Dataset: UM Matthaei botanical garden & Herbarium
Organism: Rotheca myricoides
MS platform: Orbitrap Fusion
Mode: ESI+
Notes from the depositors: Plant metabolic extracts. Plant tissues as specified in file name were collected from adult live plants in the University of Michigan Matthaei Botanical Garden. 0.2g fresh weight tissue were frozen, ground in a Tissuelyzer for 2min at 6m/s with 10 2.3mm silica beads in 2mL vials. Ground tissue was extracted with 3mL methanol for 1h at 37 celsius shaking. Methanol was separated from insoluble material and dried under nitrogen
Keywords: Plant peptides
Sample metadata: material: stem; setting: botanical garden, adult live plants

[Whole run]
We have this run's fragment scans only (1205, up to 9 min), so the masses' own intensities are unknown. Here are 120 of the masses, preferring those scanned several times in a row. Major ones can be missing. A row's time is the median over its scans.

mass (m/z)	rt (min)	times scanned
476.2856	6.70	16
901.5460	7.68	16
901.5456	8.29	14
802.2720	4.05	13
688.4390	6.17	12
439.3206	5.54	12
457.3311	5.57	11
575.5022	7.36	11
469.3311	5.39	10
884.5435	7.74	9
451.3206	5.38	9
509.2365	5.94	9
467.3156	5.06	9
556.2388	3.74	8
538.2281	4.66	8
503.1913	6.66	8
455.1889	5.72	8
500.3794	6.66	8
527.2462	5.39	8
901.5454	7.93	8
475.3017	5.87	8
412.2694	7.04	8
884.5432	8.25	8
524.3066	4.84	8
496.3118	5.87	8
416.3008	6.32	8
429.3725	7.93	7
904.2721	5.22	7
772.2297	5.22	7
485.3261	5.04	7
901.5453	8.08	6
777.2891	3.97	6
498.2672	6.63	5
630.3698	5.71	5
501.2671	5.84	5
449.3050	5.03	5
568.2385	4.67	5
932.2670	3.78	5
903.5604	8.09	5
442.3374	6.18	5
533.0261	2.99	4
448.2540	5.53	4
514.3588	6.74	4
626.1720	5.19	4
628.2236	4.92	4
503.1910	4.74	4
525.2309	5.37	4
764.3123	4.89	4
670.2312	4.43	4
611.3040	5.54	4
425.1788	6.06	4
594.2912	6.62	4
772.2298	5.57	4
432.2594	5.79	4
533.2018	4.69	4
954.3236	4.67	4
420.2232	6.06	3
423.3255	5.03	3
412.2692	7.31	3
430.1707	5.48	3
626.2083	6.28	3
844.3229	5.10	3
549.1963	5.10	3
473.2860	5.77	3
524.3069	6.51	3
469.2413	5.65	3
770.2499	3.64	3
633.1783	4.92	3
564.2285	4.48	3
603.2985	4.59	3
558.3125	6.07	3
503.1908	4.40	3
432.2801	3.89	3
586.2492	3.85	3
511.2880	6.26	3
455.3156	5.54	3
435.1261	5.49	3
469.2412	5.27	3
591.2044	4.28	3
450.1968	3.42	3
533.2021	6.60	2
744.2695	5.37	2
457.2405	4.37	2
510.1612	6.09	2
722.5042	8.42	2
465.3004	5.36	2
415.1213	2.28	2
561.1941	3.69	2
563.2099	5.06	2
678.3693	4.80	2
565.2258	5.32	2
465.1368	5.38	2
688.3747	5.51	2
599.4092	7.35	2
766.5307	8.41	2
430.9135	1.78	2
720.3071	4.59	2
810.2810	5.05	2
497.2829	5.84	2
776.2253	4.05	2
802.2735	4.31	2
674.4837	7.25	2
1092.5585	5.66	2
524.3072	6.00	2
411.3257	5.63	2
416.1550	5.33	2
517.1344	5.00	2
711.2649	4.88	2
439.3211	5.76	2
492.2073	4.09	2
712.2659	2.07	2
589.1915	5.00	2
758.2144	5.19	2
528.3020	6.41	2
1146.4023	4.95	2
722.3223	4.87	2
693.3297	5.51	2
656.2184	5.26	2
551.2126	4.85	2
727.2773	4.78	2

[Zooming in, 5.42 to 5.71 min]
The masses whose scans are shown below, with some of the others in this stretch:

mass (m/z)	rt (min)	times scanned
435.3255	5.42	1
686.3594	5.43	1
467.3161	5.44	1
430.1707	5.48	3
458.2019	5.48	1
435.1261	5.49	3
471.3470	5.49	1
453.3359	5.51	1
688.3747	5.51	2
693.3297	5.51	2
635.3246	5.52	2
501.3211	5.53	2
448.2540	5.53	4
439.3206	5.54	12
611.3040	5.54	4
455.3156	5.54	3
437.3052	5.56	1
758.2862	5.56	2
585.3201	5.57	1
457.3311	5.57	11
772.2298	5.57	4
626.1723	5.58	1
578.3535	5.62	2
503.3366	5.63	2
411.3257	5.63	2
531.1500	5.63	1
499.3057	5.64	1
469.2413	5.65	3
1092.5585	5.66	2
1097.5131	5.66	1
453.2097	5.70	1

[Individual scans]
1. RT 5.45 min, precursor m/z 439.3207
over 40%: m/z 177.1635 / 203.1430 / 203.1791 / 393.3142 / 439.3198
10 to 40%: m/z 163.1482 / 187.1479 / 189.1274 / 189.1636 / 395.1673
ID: Ion formula C29H43O3+; adduct and structure open.
Peak assignments: 439.3198 = precursor; 393.3142 = C28H41O+ (loss of CH2O2); 203.1791 = C15H23+; 203.1430 = C14H19O+; 189.1636 = C14H21+; 189.1274 = C13H17O+; 187.1479 = C14H19+; 177.1635 = C13H21+; 163.1482 = C12H19+

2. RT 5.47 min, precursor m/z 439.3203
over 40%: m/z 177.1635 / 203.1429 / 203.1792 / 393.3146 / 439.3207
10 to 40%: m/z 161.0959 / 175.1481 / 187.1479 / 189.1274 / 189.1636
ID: Ion formula C29H43O3+; adduct and structure open.
Peak assignments: 439.3207 = precursor; 393.3146 = C28H41O+ (loss of CH2O2); 203.1792 = C15H23+; 203.1429 = C14H19O+; 189.1636 = C14H21+; 189.1274 = C13H17O+; 187.1479 = C14H19+; 177.1635 = C13H21+; 175.1481 = C13H19+; 161.0959 = C11H13O+

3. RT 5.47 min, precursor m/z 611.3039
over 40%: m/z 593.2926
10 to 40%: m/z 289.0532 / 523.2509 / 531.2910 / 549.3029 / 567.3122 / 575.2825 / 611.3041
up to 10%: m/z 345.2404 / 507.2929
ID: Likely formula C29H48O12 ([M+Na]+, ion C29H48NaO12+). Class: Prenol lipids.
Peak assignments: 611.3041 = precursor; 593.2926 = C29H46NaO11+ (loss of H2O); 549.3029 = C28H46NaO9+ (loss of CH2O3); 523.2509 = C25H40NaO10+ (loss of C4H8O2); 345.2404 = C20H34NaO3+; 289.0532 = C9H14NaO9+

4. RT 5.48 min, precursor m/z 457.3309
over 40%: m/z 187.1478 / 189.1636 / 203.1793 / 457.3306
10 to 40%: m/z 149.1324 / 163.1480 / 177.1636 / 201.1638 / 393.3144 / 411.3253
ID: Level 3: related to the [M+H]+ ion of Maslinic acid, CC1(C)CCC2(C(=O)O)CCC3(C)C(=CCC4C5(C)CC(O)C(O)C(C)(C)C5CCC43C)C2C1, with -CH4 (-16.0313 Da). Likely C29H44O4, observed as [M+H]+. The scaffold is a hypothesis.
Peak assignments: 457.3306 = precursor; 411.3253 = C28H43O2+ (loss of CH2O2); 393.3144 = C28H41O+ (loss of CH2O2 + H2O); 203.1793 = C15H23+; 201.1638 = C15H21+; 189.1636 = C14H21+; 187.1478 = C14H19+; 177.1636 = C13H21+; 163.1480 = C12H19+; 149.1324 = C11H17+

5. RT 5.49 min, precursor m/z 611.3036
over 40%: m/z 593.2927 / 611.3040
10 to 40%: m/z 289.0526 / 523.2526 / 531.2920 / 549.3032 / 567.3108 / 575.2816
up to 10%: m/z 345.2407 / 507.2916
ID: Likely formula C29H48O12 ([M+Na]+, ion C29H48NaO12+). Class: Prenol lipids.
Peak assignments: 611.3040 = precursor; 593.2927 = C29H46NaO11+ (loss of H2O); 549.3032 = C28H46NaO9+ (loss of CH2O3); 531.2920 = C28H44NaO8+ (loss of CH4O4); 507.2916 = C26H44NaO8+; 345.2407 = C20H34NaO3+; 289.0526 = C9H14NaO9+

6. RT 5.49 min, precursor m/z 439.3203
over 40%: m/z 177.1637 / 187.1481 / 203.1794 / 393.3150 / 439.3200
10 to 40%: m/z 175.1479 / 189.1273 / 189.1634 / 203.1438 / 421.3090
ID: Appears at about the same time as scan 4, and the two masses fit one molecule, C29H44O4, as [M+H]+ there and [M+H-H2O]+ here. The ion is then C29H43O3+.
Peak assignments: 439.3200 = precursor; 393.3150 = C28H41O+ (loss of CH2O2); 203.1794 = C15H23+; 203.1438 = C14H19O+; 189.1634 = C14H21+; 189.1273 = C13H17O+; 187.1481 = C14H19+; 177.1637 = C13H21+; 175.1479 = C13H19+

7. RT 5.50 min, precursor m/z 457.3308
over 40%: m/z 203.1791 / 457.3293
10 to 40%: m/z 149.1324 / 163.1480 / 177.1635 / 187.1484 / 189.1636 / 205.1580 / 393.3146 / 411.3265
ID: Likely formula C29H44O4 ([M+H]+, ion C29H45O4+). Class: Prenol lipids.
Peak assignments: 457.3293 = precursor; 411.3265 = C28H43O2+ (loss of CH2O2); 393.3146 = C28H41O+ (loss of CH2O2 + H2O); 205.1580 = C14H21O+; 203.1791 = C15H23+; 189.1636 = C14H21+; 187.1484 = C14H19+; 177.1635 = C13H21+; 163.1480 = C12H19+; 149.1324 = C11H17+

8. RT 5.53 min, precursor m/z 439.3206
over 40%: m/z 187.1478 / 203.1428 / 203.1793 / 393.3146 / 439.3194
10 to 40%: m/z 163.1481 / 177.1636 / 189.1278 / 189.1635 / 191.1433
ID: Comes out with scan 4, and together they fit one molecule, C29H44O4, as [M+H]+ there and [M+H-H2O]+ here. So this ion is probably C29H43O3+.
Peak assignments: 439.3194 = precursor; 393.3146 = C28H41O+ (loss of CH2O2); 203.1793 = C15H23+; 203.1428 = C14H19O+; 191.1433 = C13H19O+; 189.1635 = C14H21+; 189.1278 = C13H17O+; 187.1478 = C14H19+; 177.1636 = C13H21+; 163.1481 = C12H19+

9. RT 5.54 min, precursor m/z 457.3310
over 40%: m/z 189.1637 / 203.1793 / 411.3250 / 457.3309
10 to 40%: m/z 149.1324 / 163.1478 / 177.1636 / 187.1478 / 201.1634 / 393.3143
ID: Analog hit: Maslinic acid | CC1(C)CCC2(C(=O)O)CCC3(C)C(=CCC4C5(C)CC(O)C(O)C(C)(C)C5CCC43C)C2C1 | [M+H]+ | delta -16.0313 | -CH4. So [M+H]+ of C29H44O4. Treat the relationship as a lead only.
Peak assignments: 457.3309 = precursor; 411.3250 = C28H43O2+ (loss of CH2O2); 393.3143 = C28H41O+ (loss of CH2O2 + H2O); 203.1793 = C15H23+; 201.1634 = C15H21+; 189.1637 = C14H21+; 187.1478 = C14H19+; 177.1636 = C13H21+; 163.1478 = C12H19+; 149.1324 = C11H17+

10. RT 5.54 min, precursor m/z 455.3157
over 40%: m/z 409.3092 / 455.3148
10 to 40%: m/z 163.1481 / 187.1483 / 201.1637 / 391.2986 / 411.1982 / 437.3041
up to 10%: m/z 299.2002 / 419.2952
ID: Ion formula C29H43O4+; adduct and structure open.
Peak assignments: 455.3148 = precursor; 437.3041 = C29H41O3+ (loss of H2O); 419.2952 = C29H39O2+ (loss of 2 H2O); 409.3092 = C28H41O2+ (loss of CH2O2); 391.2986 = C28H39O+ (loss of CH2O2 + H2O); 299.2002 = C20H27O2+; 201.1637 = C15H21+; 187.1483 = C14H19+; 163.1481 = C12H19+

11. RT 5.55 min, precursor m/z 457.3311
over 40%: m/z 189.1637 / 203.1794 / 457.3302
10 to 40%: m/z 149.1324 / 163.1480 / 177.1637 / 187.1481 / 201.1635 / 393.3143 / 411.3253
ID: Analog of Maslinic acid (CC1(C)CCC2(C(=O)O)CCC3(C)C(=CCC4C5(C)CC(O)C(O)C(C)(C)C5CCC43C)C2C1); mass difference -16.0313, -CH4. Ion C29H45O4+, neutral C29H44O4. The scaffold is a hypothesis.
Peak assignments: 457.3302 = precursor; 411.3253 = C28H43O2+ (loss of CH2O2); 393.3143 = C28H41O+ (loss of CH2O2 + H2O); 203.1794 = C15H23+; 201.1635 = C15H21+; 189.1637 = C14H21+; 187.1481 = C14H19+; 177.1637 = C13H21+; 163.1480 = C12H19+; 149.1324 = C11H17+

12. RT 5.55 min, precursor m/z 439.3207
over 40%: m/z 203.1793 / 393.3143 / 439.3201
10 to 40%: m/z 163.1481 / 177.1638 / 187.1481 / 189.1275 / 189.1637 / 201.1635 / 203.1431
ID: Appears at about the same time as scan 4, and together they fit one molecule, C29H44O4, as [M+H]+ there and [M+H-H2O]+ here. So this ion is probably C29H43O3+.
Peak assignments: 439.3201 = precursor; 393.3143 = C28H41O+ (loss of CH2O2); 203.1793 = C15H23+; 203.1431 = C14H19O+; 201.1635 = C15H21+; 189.1637 = C14H21+; 189.1275 = C13H17O+; 187.1481 = C14H19+; 177.1638 = C13H21+; 163.1481 = C12H19+

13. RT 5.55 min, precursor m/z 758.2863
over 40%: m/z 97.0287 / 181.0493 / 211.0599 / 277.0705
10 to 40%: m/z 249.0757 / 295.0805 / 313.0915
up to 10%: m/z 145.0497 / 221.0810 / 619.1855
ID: Likely formula C34H44O18 ([M+NH4]+, ion C34H48NO18+). Class: Tannins.
Peak assignments: 619.1855 = C26H35O17+; 313.0915 = C14H17O8+; 295.0805 = C14H15O7+; 277.0705 = C14H13O6+; 249.0757 = C13H13O5+; 221.0810 = C12H13O4+; 211.0599 = C10H11O5+; 181.0493 = C9H9O4+; 145.0497 = C6H9O4+; 97.0287 = C5H5O2+

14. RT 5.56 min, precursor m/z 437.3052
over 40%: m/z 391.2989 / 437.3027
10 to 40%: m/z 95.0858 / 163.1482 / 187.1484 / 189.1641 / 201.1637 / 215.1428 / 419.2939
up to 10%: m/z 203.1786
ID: Ion formula C29H41O3+; adduct and structure open.
Peak assignments: 437.3027 = precursor; 419.2939 = C29H39O2+ (loss of H2O); 391.2989 = C28H39O+ (loss of CH2O2); 215.1428 = C15H19O+; 203.1786 = C15H23+; 201.1637 = C15H21+; 189.1641 = C14H21+; 187.1484 = C14H19+; 163.1482 = C12H19+; 95.0858 = C7H11+

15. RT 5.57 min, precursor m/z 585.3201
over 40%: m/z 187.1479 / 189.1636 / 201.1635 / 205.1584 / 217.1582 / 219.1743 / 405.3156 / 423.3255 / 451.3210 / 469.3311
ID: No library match. No formula scored well.

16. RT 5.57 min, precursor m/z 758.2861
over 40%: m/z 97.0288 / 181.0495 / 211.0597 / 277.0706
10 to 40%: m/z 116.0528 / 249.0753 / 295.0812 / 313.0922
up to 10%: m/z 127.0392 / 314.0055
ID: Likely formula C34H44O18 ([M+NH4]+, ion C34H48NO18+). Class: Tannins.
Peak assignments: 313.0922 = C14H17O8+; 295.0812 = C14H15O7+; 277.0706 = C14H13O6+; 249.0753 = C13H13O5+; 211.0597 = C10H11O5+; 181.0495 = C9H9O4+; 127.0392 = C6H7O3+; 97.0288 = C5H5O2+

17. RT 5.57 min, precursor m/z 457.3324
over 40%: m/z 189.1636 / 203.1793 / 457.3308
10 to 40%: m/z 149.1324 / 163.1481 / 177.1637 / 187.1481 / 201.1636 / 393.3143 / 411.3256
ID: Level 3: related to the [M+H]+ ion of Maslinic acid, CC1(C)CCC2(C(=O)O)CCC3(C)C(=CCC4C5(C)CC(O)C(O)C(C)(C)C5CCC43C)C2C1, with -CH4 (-16.0313 Da). That gives C29H44O4 ([M+H]+). The scaffold is a hypothesis.
Peak assignments: 457.3308 = precursor; 411.3256 = C28H43O2+ (loss of CH2O2); 393.3143 = C28H41O+ (loss of CH2O2 + H2O); 203.1793 = C15H23+; 201.1636 = C15H21+; 189.1636 = C14H21+; 187.1481 = C14H19+; 177.1637 = C13H21+; 163.1481 = C12H19+; 149.1324 = C11H17+

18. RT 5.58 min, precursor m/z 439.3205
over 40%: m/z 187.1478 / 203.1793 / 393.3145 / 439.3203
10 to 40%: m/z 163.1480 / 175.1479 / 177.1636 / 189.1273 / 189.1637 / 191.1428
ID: Elutes with scan 4, and the two masses fit one molecule, C29H44O4, as [M+H]+ there and [M+H-H2O]+ here. That would make the ion C29H43O3+.
Peak assignments: 439.3203 = precursor; 393.3145 = C28H41O+ (loss of CH2O2); 203.1793 = C15H23+; 191.1428 = C13H19O+; 189.1637 = C14H21+; 189.1273 = C13H17O+; 187.1478 = C14H19+; 177.1636 = C13H21+; 175.1479 = C13H19+; 163.1480 = C12H19+

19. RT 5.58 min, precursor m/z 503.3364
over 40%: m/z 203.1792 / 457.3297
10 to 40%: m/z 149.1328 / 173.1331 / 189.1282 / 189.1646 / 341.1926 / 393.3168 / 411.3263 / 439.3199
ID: [M+H]+ of C30H46O6; probably Medicagenic acid, CC1(C)CCC2(C(=O)O)CCC3(C)C(=CCC4C5(C)CC(O)C(O)C(C)(C(=O)O)C5CCC43C)C2C1 or a near isomer.
Structure candidates for C30H46O6 [M+H]+, most likely first: 0.42 Medicagenic acid, CC1(C)CCC2(C(=O)O)CCC3(C)C(=CCC4C5(C)CC(O)C(O)C(C)(C(=O)O)C5CCC43C)C2C1; 0.58 not listed
Peak assignments: 439.3199 = C29H43O3+ (loss of CH2O2 + H2O); 411.3263 = C28H43O2+ (loss of C2H4O4); 203.1792 = C15H23+; 189.1646 = C14H21+; 189.1282 = C13H17O+; 173.1331 = C13H17+; 149.1328 = C11H17+

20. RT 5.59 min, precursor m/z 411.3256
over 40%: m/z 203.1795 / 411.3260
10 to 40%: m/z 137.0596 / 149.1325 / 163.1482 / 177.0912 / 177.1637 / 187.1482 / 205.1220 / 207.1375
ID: Ion formula C28H43O2+; adduct and structure open.
Peak assignments: 411.3260 = precursor; 207.1375 = C13H19O2+; 205.1220 = C13H17O2+; 203.1795 = C15H23+; 187.1482 = C14H19+; 177.1637 = C13H21+; 177.0912 = C11H13O2+; 163.1482 = C12H19+; 149.1325 = C11H17+; 137.0596 = C8H9O2+

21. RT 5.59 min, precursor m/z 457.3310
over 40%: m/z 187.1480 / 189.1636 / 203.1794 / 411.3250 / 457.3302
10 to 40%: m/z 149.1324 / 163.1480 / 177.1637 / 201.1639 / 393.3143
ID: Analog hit: Maslinic acid | CC1(C)CCC2(C(=O)O)CCC3(C)C(=CCC4C5(C)CC(O)C(O)C(C)(C)C5CCC43C)C2C1 | [M+H]+ | delta -16.0313 | -CH4. That gives C29H44O4 ([M+H]+). The link is tentative.
Peak assignments: 457.3302 = precursor; 411.3250 = C28H43O2+ (loss of CH2O2); 393.3143 = C28H41O+ (loss of CH2O2 + H2O); 203.1794 = C15H23+; 201.1639 = C15H21+; 189.1636 = C14H21+; 187.1480 = C14H19+; 177.1637 = C13H21+; 163.1480 = C12H19+; 149.1324 = C11H17+

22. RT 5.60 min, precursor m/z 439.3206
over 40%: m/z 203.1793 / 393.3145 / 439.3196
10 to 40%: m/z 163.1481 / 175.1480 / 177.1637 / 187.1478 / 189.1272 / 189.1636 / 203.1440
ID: Elutes with scan 4, and the two masses fit one molecule, C29H44O4, as [M+H]+ there and [M+H-H2O]+ here. So this ion is probably C29H43O3+.
Peak assignments: 439.3196 = precursor; 393.3145 = C28H41O+ (loss of CH2O2); 203.1793 = C15H23+; 203.1440 = C14H19O+; 189.1636 = C14H21+; 189.1272 = C13H17O+; 187.1478 = C14H19+; 177.1637 = C13H21+; 175.1480 = C13H19+; 163.1481 = C12H19+

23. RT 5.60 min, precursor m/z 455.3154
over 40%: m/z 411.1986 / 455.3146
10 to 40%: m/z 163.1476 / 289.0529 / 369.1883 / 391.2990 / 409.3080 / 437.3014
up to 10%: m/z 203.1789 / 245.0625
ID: Ion formula C29H43O4+; adduct and structure open. A better scan would help confirm this.

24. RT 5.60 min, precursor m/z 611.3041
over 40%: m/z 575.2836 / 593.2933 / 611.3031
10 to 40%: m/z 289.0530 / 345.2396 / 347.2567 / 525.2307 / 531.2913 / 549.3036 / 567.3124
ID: Likely formula C29H48O12 ([M+Na]+, ion C29H48NaO12+).
Peak assignments: 611.3031 = precursor; 593.2933 = C29H46NaO11+ (loss of H2O); 549.3036 = C28H46NaO9+ (loss of CH2O3); 525.2307 = C24H38NaO11+ (loss of C5H10O); 347.2567 = C20H36NaO3+; 345.2396 = C20H34NaO3+; 289.0530 = C9H14NaO9+

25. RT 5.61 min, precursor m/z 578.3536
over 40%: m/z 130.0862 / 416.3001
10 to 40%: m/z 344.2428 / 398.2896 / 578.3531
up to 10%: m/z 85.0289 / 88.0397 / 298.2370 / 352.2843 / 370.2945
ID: Ion formula probably C28H52NO11+.
Peak assignments: 578.3531 = precursor; 416.3001 = C22H42NO6+; 398.2896 = C22H40NO5+; 370.2945 = C21H40NO4+; 352.2843 = C21H38NO3+; 344.2428 = C18H34NO5+; 298.2370 = C17H32NO3+; 130.0862 = C6H12NO2+; 88.0397 = C3H6NO2+

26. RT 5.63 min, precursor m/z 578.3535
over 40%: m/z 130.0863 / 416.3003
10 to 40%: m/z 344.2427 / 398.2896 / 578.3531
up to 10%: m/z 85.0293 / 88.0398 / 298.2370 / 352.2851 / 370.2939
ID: Ion formula probably C28H52NO11+.
Peak assignments: 578.3531 = precursor; 416.3003 = C22H42NO6+; 398.2896 = C22H40NO5+; 352.2851 = C21H38NO3+; 344.2427 = C18H34NO5+; 298.2370 = C17H32NO3+; 130.0863 = C6H12NO2+; 88.0398 = C3H6NO2+

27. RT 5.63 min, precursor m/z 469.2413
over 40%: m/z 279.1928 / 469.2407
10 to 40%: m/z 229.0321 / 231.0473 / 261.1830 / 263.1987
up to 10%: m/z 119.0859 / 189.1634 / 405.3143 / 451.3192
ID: Likely formula C22H38O9 ([M+Na]+, ion C22H38NaO9+).
Peak assignments: 469.2407 = precursor; 279.1928 = C15H28NaO3+; 263.1987 = C15H28NaO2+; 261.1830 = C15H26NaO2+; 231.0473 = C7H12NaO7+; 229.0321 = C7H10NaO7+; 189.1634 = C14H21+; 119.0859 = C9H11+

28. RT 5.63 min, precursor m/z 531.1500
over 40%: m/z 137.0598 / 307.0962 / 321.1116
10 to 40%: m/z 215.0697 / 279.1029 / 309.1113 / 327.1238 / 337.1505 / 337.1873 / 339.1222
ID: Likely formula C26H26O12 ([M+H]+, ion C26H27O12+). A better scan would help confirm this.
Peak assignments: 339.1222 = C20H19O5+; 327.1238 = C19H19O5+; 321.1116 = C20H17O4+; 309.1113 = C19H17O4+; 307.0962 = C19H15O4+; 215.0697 = C13H11O3+; 137.0598 = C8H9O2+

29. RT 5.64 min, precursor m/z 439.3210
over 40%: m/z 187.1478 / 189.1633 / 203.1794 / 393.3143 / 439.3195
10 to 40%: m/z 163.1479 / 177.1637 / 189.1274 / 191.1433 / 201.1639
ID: Comes out with scan 4, and the two masses fit one molecule, C29H44O4, as [M+H]+ there and [M+H-H2O]+ here. The ion is then C29H43O3+.
Peak assignments: 439.3195 = precursor; 393.3143 = C28H41O+ (loss of CH2O2); 203.1794 = C15H23+; 201.1639 = C15H21+; 191.1433 = C13H19O+; 189.1633 = C14H21+; 189.1274 = C13H17O+; 187.1478 = C14H19+; 177.1637 = C13H21+; 163.1479 = C12H19+

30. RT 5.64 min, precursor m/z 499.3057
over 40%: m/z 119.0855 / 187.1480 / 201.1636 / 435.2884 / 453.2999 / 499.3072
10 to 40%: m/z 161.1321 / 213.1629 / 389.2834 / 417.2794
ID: Ion formula C30H43O6+; adduct and structure open.
Peak assignments: 499.3072 = precursor; 453.2999 = C29H41O4+ (loss of CH2O2); 435.2884 = C29H39O3+ (loss of CH2O2 + H2O); 417.2794 = C29H37O2+; 389.2834 = C28H37O+; 213.1629 = C16H21+; 201.1636 = C15H21+; 187.1480 = C14H19+; 161.1321 = C12H17+; 119.0855 = C9H11+

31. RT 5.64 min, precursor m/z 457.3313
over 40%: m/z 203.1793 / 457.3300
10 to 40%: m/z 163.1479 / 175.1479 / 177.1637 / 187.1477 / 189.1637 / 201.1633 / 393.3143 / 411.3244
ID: Likely formula C29H44O4 ([M+H]+, ion C29H45O4+). Class: Prenol lipids.
Peak assignments: 457.3300 = precursor; 393.3143 = C28H41O+ (loss of CH2O2 + H2O); 203.1793 = C15H23+; 201.1633 = C15H21+; 189.1637 = C14H21+; 187.1477 = C14H19+; 177.1637 = C13H21+; 175.1479 = C13H19+; 163.1479 = C12H19+

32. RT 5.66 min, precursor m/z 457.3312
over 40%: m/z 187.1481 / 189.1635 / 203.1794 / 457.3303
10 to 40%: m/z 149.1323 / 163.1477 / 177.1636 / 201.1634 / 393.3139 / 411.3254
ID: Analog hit: Maslinic acid | CC1(C)CCC2(C(=O)O)CCC3(C)C(=CCC4C5(C)CC(O)C(O)C(C)(C)C5CCC43C)C2C1 | [M+H]+ | delta -16.0313 | -CH4. So [M+H]+ of C29H44O4. The scaffold is a hypothesis.
Peak assignments: 457.3303 = precursor; 411.3254 = C28H43O2+ (loss of CH2O2); 203.1794 = C15H23+; 201.1634 = C15H21+; 189.1635 = C14H21+; 187.1481 = C14H19+; 177.1636 = C13H21+; 163.1477 = C12H19+; 149.1323 = C11H17+

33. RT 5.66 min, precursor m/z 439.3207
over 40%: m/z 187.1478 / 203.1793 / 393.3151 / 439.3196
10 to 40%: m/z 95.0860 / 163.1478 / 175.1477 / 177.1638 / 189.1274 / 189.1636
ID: Elutes with scan 4, and the two masses fit one molecule, C29H44O4, as [M+H]+ there and [M+H-H2O]+ here. So this ion is probably C29H43O3+.
Peak assignments: 439.3196 = precursor; 393.3151 = C28H41O+ (loss of CH2O2); 203.1793 = C15H23+; 189.1636 = C14H21+; 189.1274 = C13H17O+; 187.1478 = C14H19+; 177.1638 = C13H21+; 175.1477 = C13H19+; 163.1478 = C12H19+; 95.0860 = C7H11+

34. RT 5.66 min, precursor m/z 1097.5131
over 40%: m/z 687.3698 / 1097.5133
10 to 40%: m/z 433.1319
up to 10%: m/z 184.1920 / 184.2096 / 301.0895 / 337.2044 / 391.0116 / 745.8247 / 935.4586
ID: [M+Na]+ of C52H82O23; probably 3-Glu-28-Xyl(1-4)Rha(1-2)Ara Medicagenic acid (NMR), CC1OC(OC2C(OC(=O)C34CCC(C)(C)CC3C3=CCC5C6(C)CC(O)C(OC7OC(CO)C(O)C(O)C7O)C(C)(C(=O)O)C6CCC5(C)C3(C)CC4)OCC(O)C2O)C(O)C(O)C1OC1OCC(O)C(O)C1O or a near isomer. Class: Prenol lipids.
Peak assignments: 1097.5133 = precursor; 687.3698 = C36H56NaO11+; 433.1319 = C16H26NaO12+; 391.0116 = C11H12NaO14+; 301.0895 = C11H18NaO8+

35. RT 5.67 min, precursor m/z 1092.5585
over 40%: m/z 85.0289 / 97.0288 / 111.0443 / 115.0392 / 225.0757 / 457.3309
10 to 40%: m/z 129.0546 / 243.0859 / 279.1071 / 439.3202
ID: Comes out with scan 34, and together they fit one molecule, C52H82O23, as [M+Na]+ there and [M+NH4]+ here. [M+NH4]+ of C52H82O23; probably 3-Glu-28-Xyl(1-4)Rha(1-2)Ara Medicagenic acid (NMR), CC1OC(OC2C(OC(=O)C34CCC(C)(C)CC3C3=CCC5C6(C)CC(O)C(OC7OC(CO)C(O)C(O)C7O)C(C)(C(=O)O)C6CCC5(C)C3(C)CC4)OCC(O)C2O)C(O)C(O)C1OC1OCC(O)C(O)C1O or a near isomer. Class: Prenol lipids.
Structure candidates for C52H82O23 [M+NH4]+, most likely first: 0.24 3-Glu-28-Xyl(1-4)Rha(1-2)Ara Medicagenic acid (NMR), CC1OC(OC2C(OC(=O)C34CCC(C)(C)CC3C3=CCC5C6(C)CC(O)C(OC7OC(CO)C(O)C(O)C7O)C(C)(C(=O)O)C6CCC5(C)C3(C)CC4)OCC(O)C2O)C(O)C(O)C1OC1OCC(O)C(O)C1O; 0.76 not listed
Peak assignments: 457.3309 = C29H45O4+; 439.3202 = C29H43O3+; 279.1071 = C11H19O8+; 243.0859 = C11H15O6+; 225.0757 = C11H13O5+; 129.0546 = C6H9O3+; 115.0392 = C5H7O3+; 111.0443 = C6H7O2+; 97.0288 = C5H5O2+; 85.0289 = C4H5O2+

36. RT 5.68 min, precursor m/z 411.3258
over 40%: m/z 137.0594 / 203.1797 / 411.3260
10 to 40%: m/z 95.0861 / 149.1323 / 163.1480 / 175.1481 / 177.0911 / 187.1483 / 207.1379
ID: Ion formula C28H43O2+; adduct and structure open.
Peak assignments: 411.3260 = precursor; 207.1379 = C13H19O2+; 203.1797 = C15H23+; 187.1483 = C14H19+; 177.0911 = C11H13O2+; 175.1481 = C13H19+; 163.1480 = C12H19+; 149.1323 = C11H17+; 137.0594 = C8H9O2+; 95.0861 = C7H11+

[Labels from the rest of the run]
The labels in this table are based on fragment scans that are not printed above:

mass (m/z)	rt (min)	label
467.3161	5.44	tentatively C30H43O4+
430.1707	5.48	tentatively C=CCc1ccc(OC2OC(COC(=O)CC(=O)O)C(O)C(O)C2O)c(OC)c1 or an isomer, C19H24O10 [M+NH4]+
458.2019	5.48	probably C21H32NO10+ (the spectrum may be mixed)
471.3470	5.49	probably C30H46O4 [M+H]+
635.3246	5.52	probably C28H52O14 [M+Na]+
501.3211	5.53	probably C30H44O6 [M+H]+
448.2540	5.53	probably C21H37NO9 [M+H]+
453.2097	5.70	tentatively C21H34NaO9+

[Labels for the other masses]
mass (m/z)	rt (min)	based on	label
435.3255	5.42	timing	probably [M+H-2H2O]+ of the molecule that gives 471.3470 (C30H46O4)
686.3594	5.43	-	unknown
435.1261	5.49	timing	probably [M+Na]+ of the molecule that gives 430.1707 (C19H24O10)
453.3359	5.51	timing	probably [M+H-H2O]+ of the molecule that gives 471.3470 (C30H46O4)
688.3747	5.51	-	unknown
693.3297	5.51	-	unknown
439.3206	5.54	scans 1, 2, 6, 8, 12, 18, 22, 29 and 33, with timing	probably [M+H-H2O]+ of the molecule that gives 457.3311 (C29H44O4)
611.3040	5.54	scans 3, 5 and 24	probably C29H48O12 [M+Na]+
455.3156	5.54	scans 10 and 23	C29H43O4+
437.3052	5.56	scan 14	C29H41O3+
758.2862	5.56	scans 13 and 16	probably C34H44O18 [M+NH4]+
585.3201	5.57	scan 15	unknown
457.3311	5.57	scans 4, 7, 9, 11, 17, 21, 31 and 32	probably C29H44O4 [M+H]+
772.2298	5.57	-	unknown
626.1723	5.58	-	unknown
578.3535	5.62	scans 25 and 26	tentatively C28H52NO11+
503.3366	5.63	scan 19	likely Medicagenic acid or an isomer, C30H46O6 [M+H]+
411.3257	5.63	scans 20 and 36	C28H43O2+
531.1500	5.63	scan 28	probably C26H26O12 [M+H]+
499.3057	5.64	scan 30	C30H43O6+
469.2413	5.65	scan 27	probably C22H38O9 [M+Na]+
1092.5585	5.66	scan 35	likely 3-Glu-28-Xyl(1-4)Rha(1-2)Ara Medicagenic acid (NMR) or an isomer, C52H82O23 [M+NH4]+
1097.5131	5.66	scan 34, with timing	probably [M+Na]+ of the molecule that gives 1092.5585 (C52H82O23)

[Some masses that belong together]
- At 5.48 min, 2 masses probably come from one molecule, tentatively C=CCc1ccc(OC2OC(COC(=O)CC(=O)O)C(O)C(O)C2O)c(OC)c1 or an isomer (C19H24O10): 430.1707 [M+NH4]+ and 435.1261 [M+Na]+.
- At 5.49 min, 3 masses probably come from one molecule, C30H46O4: 471.3470 [M+H]+, 453.3359 [M+H-H2O]+ and 435.3255 [M+H-2H2O]+.
- At 5.57 min, 2 masses probably come from one molecule, C29H44O4: 457.3311 [M+H]+ and 439.3206 [M+H-H2O]+.
- At 5.66 min, 2 masses probably come from one molecule, likely 3-Glu-28-Xyl(1-4)Rha(1-2)Ara Medicagenic acid (NMR) or an isomer (C52H82O23): 1092.5585 [M+NH4]+ and 1097.5131 [M+Na]+.